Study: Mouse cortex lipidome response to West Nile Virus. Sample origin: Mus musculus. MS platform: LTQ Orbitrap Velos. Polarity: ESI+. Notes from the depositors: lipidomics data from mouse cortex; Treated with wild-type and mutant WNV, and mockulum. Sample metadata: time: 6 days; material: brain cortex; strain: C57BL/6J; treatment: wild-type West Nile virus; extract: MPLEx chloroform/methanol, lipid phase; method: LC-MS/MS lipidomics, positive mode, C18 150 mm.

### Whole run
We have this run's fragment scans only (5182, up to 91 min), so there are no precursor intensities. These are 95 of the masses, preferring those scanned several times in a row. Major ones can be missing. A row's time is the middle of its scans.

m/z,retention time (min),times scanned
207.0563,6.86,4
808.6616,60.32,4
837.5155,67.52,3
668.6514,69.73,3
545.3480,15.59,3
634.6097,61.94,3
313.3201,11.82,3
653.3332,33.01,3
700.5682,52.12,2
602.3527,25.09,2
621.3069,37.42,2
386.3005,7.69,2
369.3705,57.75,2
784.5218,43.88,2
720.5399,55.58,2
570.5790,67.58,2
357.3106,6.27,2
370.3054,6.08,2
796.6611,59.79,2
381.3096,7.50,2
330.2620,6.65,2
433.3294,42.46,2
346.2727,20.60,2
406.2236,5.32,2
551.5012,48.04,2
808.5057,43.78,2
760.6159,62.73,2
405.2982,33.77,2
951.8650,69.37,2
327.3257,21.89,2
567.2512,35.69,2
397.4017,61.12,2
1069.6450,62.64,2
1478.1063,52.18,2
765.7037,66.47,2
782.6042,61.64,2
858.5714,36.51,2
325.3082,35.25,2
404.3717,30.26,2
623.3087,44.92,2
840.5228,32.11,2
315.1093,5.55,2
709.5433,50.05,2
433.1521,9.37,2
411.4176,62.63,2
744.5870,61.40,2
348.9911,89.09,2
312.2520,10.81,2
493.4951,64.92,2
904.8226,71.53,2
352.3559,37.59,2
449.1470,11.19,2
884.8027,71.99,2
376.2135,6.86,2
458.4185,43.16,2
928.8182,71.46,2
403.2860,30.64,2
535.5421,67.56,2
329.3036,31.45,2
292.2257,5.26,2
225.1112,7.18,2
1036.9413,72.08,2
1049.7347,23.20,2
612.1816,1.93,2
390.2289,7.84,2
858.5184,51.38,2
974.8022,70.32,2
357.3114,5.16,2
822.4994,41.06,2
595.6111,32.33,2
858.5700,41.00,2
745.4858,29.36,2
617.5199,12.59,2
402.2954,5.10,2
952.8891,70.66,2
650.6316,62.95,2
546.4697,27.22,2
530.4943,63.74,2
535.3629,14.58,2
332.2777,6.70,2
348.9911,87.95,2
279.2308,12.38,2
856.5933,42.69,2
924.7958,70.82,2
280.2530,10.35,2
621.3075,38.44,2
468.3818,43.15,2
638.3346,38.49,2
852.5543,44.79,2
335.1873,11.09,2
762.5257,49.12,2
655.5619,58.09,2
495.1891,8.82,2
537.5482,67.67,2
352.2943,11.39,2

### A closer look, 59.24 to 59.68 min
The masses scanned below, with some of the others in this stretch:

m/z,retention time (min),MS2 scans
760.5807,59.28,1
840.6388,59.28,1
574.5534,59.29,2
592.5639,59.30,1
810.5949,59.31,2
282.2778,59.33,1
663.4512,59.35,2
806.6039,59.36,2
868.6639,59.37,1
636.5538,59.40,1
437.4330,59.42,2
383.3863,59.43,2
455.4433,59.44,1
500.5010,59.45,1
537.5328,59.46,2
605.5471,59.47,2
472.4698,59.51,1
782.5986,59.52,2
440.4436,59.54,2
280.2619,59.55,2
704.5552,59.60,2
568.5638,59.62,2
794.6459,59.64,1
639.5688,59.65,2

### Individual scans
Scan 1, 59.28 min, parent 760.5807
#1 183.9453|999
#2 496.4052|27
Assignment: Tentative composition C42H83NO8P+. This scan alone may not settle the call. Much of the strong signal is not assigned to this ion.

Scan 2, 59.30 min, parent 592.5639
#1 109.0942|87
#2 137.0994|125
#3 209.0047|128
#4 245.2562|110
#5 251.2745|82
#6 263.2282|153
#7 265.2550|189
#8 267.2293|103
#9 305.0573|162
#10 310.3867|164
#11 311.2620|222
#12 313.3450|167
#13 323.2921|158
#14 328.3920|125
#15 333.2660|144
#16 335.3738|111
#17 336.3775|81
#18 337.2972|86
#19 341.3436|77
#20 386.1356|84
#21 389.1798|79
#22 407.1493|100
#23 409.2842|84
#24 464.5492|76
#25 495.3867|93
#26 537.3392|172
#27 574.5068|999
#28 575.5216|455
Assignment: Tentative composition C38H74NO3+. This scan alone may not settle the call.

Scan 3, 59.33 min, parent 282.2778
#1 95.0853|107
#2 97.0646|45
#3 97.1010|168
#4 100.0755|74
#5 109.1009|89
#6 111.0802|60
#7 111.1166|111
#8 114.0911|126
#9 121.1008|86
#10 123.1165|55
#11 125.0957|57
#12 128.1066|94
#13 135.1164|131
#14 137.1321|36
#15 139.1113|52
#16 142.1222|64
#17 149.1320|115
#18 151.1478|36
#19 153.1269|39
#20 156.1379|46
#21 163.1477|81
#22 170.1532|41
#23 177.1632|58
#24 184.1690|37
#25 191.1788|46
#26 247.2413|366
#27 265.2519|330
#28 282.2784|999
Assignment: Tentatively the lipid FA 18:1 amide (C18H35NO, [M+H]+). (p = 0.53).
Peaks: 95.0853: C7H11+; 97.0646: C6H9O+; 97.1010: C7H13+; 100.0755: C5H10NO+; 109.1009: C8H13+; 111.0802: C7H11O+; 111.1166: C8H15+; 114.0911: C6H12NO+; 121.1008: C9H13+; 123.1165: C9H15+; 125.0957: C8H13O+; 128.1066: C7H14NO+; 135.1164: C10H15+; 137.1321: C10H17+; 139.1113: C9H15O+; 142.1222: C8H16NO+; 149.1320: C11H17+; 151.1478: C11H19+; 153.1269: C10H17O+; 156.1379: C9H18NO+; 170.1532: C10H20NO+; 184.1690: C11H22NO+; 247.2413: C18H31+; 265.2519: C18H33O+; 282.2784: C18H36NO+ precursor

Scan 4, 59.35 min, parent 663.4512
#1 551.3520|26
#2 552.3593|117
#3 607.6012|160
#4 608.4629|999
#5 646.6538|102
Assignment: Ion formula C42H64O4P+; adduct and structure open. This scan alone may not settle the call. Much of the strong signal is not assigned to this ion.

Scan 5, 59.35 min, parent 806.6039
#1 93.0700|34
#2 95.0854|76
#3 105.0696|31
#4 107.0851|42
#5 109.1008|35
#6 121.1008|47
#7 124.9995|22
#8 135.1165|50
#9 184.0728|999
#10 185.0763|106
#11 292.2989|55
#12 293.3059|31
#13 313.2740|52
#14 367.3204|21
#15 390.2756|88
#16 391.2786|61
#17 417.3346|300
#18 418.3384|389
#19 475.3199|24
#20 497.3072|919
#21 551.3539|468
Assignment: Precursor ion composition C47H85NO7P+; no structure assigned.
Peaks: 95.0854: C7H11+; 107.0851: C8H11+; 121.1008: C9H13+; 135.1165: C10H15+; 184.0728: C5H15NO4P+; 292.2989: C20H38N+; 313.2740: C19H37O3+; 390.2756: C20H41NO4P+; 417.3346: C27H45O3+

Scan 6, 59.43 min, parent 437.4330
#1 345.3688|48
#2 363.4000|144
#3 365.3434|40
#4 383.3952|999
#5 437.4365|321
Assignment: Tentative composition C29H57O2+. Another ion of the same compound would help confirm this.

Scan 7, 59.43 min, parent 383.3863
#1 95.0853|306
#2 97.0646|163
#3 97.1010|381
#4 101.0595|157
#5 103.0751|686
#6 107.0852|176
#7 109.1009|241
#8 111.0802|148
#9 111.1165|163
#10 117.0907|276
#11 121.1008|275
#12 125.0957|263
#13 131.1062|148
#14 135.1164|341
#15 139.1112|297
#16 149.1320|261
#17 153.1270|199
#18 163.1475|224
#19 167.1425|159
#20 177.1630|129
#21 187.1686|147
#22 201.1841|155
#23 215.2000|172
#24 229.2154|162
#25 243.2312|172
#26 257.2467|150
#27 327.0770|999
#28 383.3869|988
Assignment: Ion C25H51O2+, likely [M+H]+ of C25H50O2; structure open. (p = 0.87). Class: Fatty Acyls.
Chance of each structure for C25H50O2 [M+H]+: Methyl tetracosanoate, CCCCCCCCCCCCCCCCCCCCCCCC(=O)OC (38%); none of these (62%)
Peaks: 95.0853: C7H11+; 97.0646: C6H9O+; 97.1010: C7H13+; 101.0595: C5H9O2+; 103.0751: C5H11O2+; 107.0852: C8H11+; 109.1009: C8H13+; 111.0802: C7H11O+; 111.1165: C8H15+; 117.0907: C6H13O2+; 121.1008: C9H13+; 125.0957: C8H13O+; 131.1062: C7H15O2+; 135.1164: C10H15+; 139.1112: C9H15O+; 149.1320: C11H17+; 153.1270: C10H17O+; 163.1475: C12H19+; 167.1425: C11H19O+; 177.1630: C13H21+; 187.1686: C11H23O2+; 201.1841: C12H25O2+; 215.2000: C13H27O2+; 229.2154: C14H29O2+; 243.2312: C15H31O2+; 257.2467: C16H33O2+; 383.3869: C25H51O2+ precursor

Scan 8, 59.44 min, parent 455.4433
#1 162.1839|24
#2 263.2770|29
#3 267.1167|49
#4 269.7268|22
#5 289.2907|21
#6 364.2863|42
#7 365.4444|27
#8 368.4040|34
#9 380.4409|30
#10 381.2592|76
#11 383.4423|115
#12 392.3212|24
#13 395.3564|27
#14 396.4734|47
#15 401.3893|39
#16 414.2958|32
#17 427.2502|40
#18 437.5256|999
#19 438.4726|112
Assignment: Tentative composition C29H59O3+. This scan alone may not settle the call. Much of the strong signal is not assigned to this ion.

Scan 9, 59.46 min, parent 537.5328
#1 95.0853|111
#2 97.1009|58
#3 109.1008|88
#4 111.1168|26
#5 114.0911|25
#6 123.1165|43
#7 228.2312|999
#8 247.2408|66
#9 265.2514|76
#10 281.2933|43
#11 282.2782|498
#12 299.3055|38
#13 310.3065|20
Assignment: Ion C34H69N2O2+, likely [M+H]+ of C34H68N2O2; structure open. (p = 0.96). Class: Fatty Acyls.
Peaks: 95.0853: C7H11+; 97.1009: C7H13+; 109.1008: C8H13+; 123.1165: C9H15+; 228.2312: C14H30NO+; 247.2408: C18H31+; 265.2514: C18H33O+; 281.2933: C18H37N2+; 282.2782: C18H36NO+

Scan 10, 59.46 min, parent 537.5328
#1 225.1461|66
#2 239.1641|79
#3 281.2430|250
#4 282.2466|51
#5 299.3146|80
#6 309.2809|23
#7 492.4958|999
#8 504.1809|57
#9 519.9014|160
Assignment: Ion formula C34H69N2O2+; adduct and structure open. This scan alone may not settle the call.

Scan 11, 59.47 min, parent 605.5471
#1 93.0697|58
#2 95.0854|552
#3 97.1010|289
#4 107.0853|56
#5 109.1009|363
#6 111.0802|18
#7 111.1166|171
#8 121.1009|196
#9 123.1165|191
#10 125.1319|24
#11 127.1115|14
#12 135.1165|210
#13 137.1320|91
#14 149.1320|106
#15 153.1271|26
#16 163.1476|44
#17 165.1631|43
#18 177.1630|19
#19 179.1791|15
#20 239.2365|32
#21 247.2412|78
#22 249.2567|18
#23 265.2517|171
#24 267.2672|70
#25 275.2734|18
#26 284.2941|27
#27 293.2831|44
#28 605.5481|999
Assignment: Ion C39H73O4+, likely [M+H-H2O]+ of C39H74O5; structure open. (p = 0.95). Class: Glycerolipids.
Peaks: 93.0697: C7H9+; 95.0854: C7H11+; 97.1010: C7H13+; 107.0853: C8H11+; 109.1009: C8H13+; 111.1166: C8H15+; 121.1009: C9H13+; 123.1165: C9H15+; 125.1319: C9H17+; 135.1165: C10H15+; 137.1320: C10H17+; 149.1320: C11H17+; 153.1271: C10H17O+; 163.1476: C12H19+; 165.1631: C12H21+; 239.2365: C16H31O+; 247.2412: C18H31+; 265.2517: C18H33O+; 267.2672: C18H35O+; 293.2831: C20H37O+; 605.5481: C39H73O4+ precursor

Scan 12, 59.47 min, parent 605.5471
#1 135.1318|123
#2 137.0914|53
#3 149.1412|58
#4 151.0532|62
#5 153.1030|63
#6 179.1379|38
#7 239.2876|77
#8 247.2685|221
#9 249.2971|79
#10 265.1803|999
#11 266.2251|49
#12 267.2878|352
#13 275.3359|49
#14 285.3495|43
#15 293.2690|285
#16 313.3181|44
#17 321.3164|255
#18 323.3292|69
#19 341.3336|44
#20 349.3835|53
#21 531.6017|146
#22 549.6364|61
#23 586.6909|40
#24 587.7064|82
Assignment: Ion formula C39H73O4+; adduct and structure open. This scan alone may not settle the call.

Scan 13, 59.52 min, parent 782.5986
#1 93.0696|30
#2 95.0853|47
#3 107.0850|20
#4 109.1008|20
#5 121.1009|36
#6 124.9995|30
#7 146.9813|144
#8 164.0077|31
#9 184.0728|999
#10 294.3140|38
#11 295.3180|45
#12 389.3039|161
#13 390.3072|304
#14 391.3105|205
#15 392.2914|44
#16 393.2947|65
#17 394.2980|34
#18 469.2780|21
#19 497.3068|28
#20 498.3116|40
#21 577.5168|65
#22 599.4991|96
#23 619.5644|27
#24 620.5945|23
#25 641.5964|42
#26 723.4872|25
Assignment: Tentative composition C45H85NO7P+. This scan alone may not settle the call. (p = 0.64).
Peaks: 95.0853: C7H11+; 184.0728: C5H15NO4P+; 389.3039: C25H41O3+; 392.2914: C20H43NO4P+; 577.5168: C37H69O4+; 599.4991: C39H67O4+; 641.5964: C40H82O3P+

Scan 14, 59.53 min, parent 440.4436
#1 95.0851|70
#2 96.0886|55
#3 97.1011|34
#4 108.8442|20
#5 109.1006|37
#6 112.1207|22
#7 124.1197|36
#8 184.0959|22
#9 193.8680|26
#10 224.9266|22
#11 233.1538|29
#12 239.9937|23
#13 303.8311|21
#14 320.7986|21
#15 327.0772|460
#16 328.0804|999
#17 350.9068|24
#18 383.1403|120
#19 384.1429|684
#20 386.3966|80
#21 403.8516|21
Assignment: Tentative composition C28H58NO2+. This scan alone may not settle the call. Much of the strong signal is not assigned to this ion.

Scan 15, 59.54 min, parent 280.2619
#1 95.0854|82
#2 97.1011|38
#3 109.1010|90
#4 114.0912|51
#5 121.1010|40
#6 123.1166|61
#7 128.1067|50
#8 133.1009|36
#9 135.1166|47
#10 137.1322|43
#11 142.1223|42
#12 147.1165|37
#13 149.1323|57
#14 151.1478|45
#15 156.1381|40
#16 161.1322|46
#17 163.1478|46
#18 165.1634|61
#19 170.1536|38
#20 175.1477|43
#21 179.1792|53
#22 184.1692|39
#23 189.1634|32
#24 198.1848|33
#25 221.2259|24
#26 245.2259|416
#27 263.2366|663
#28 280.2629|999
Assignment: Ion formula C18H34NO+; adduct and structure open. (p = 1.00). Class: Fatty Acyls.
Peaks: 95.0854: C7H11+; 97.1011: C7H13+; 109.1010: C8H13+; 114.0912: C6H12NO+; 121.1010: C9H13+; 123.1166: C9H15+; 128.1067: C7H14NO+; 133.1009: C10H13+; 135.1166: C10H15+; 137.1322: C10H17+; 142.1223: C8H16NO+; 147.1165: C11H15+; 149.1323: C11H17+; 151.1478: C11H19+; 156.1381: C9H18NO+; 163.1478: C12H19+; 165.1634: C12H21+; 170.1536: C10H20NO+; 179.1792: C13H23+; 184.1692: C11H22NO+; 198.1848: C12H24NO+; 245.2259: C18H29+; 263.2366: C18H31O+; 280.2629: C18H34NO+ precursor

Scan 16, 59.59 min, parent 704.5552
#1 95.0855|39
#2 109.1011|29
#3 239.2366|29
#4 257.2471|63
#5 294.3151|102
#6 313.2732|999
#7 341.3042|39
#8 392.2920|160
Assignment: Lipid PE O-34:1 (C39H78NO7P, [M+H]+); chains and positions are not fixed. (p = 0.99).
Peaks: 257.2471: C16H33O2+; 294.3151: C20H40N+; 313.2732: C19H37O3+; 392.2920: C20H43NO4P+

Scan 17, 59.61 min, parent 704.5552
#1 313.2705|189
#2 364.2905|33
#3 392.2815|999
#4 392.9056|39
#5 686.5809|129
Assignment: Ion formula C39H79NO7P+; adduct and structure open. This scan alone may not settle the call. Much of the strong signal is not assigned to this ion.

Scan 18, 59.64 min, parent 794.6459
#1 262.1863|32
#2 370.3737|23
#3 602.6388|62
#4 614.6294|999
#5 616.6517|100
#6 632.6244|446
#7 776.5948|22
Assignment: Ion formula C47H88NO8+; adduct and structure open. This scan alone may not settle the call.

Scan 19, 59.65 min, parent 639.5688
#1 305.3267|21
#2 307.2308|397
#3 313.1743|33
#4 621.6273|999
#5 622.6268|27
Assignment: Tentative composition C43H75O3+. This scan alone may not settle the call. Much of the strong signal is not assigned to this ion.

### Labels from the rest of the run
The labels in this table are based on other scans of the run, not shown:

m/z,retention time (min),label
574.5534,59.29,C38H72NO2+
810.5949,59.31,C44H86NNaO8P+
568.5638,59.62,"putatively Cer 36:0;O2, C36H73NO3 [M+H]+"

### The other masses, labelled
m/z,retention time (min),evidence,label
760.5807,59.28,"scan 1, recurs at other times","tentatively C42H83NO8P+ (the spectrum may be mixed) (perhaps background, or a peak's tail)"
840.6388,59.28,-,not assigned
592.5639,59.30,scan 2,tentatively C38H74NO3+
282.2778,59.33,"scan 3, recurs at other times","tentatively FA 18:1 amide, C18H35NO [M+H]+, usually a lab contaminant (perhaps background, or a peak's tail)"
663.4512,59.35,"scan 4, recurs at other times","probably C42H64O4P+ (the spectrum may be mixed) (perhaps background, or a peak's tail)"
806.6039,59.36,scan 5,C47H85NO7P+
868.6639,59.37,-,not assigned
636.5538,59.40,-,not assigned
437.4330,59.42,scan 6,tentatively C29H57O2+
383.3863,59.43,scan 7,probably C25H50O2 [M+H]+
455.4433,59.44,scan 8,tentatively C29H59O3+ (the spectrum may be mixed)
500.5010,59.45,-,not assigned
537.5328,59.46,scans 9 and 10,probably C34H68N2O2 [M+H]+
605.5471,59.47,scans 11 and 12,probably C39H74O5 [M+H-H2O]+
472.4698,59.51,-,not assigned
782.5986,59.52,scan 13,tentatively C45H85NO7P+
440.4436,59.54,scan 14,tentatively C28H58NO2+ (the spectrum may be mixed)
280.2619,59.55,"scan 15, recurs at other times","C18H34NO+ (perhaps background, or a peak's tail)"
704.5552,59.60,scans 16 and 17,"PE O-34:1, C39H78NO7P [M+H]+"
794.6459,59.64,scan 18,probably C47H88NO8+
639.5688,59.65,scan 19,tentatively C43H75O3+ (the spectrum may be mixed)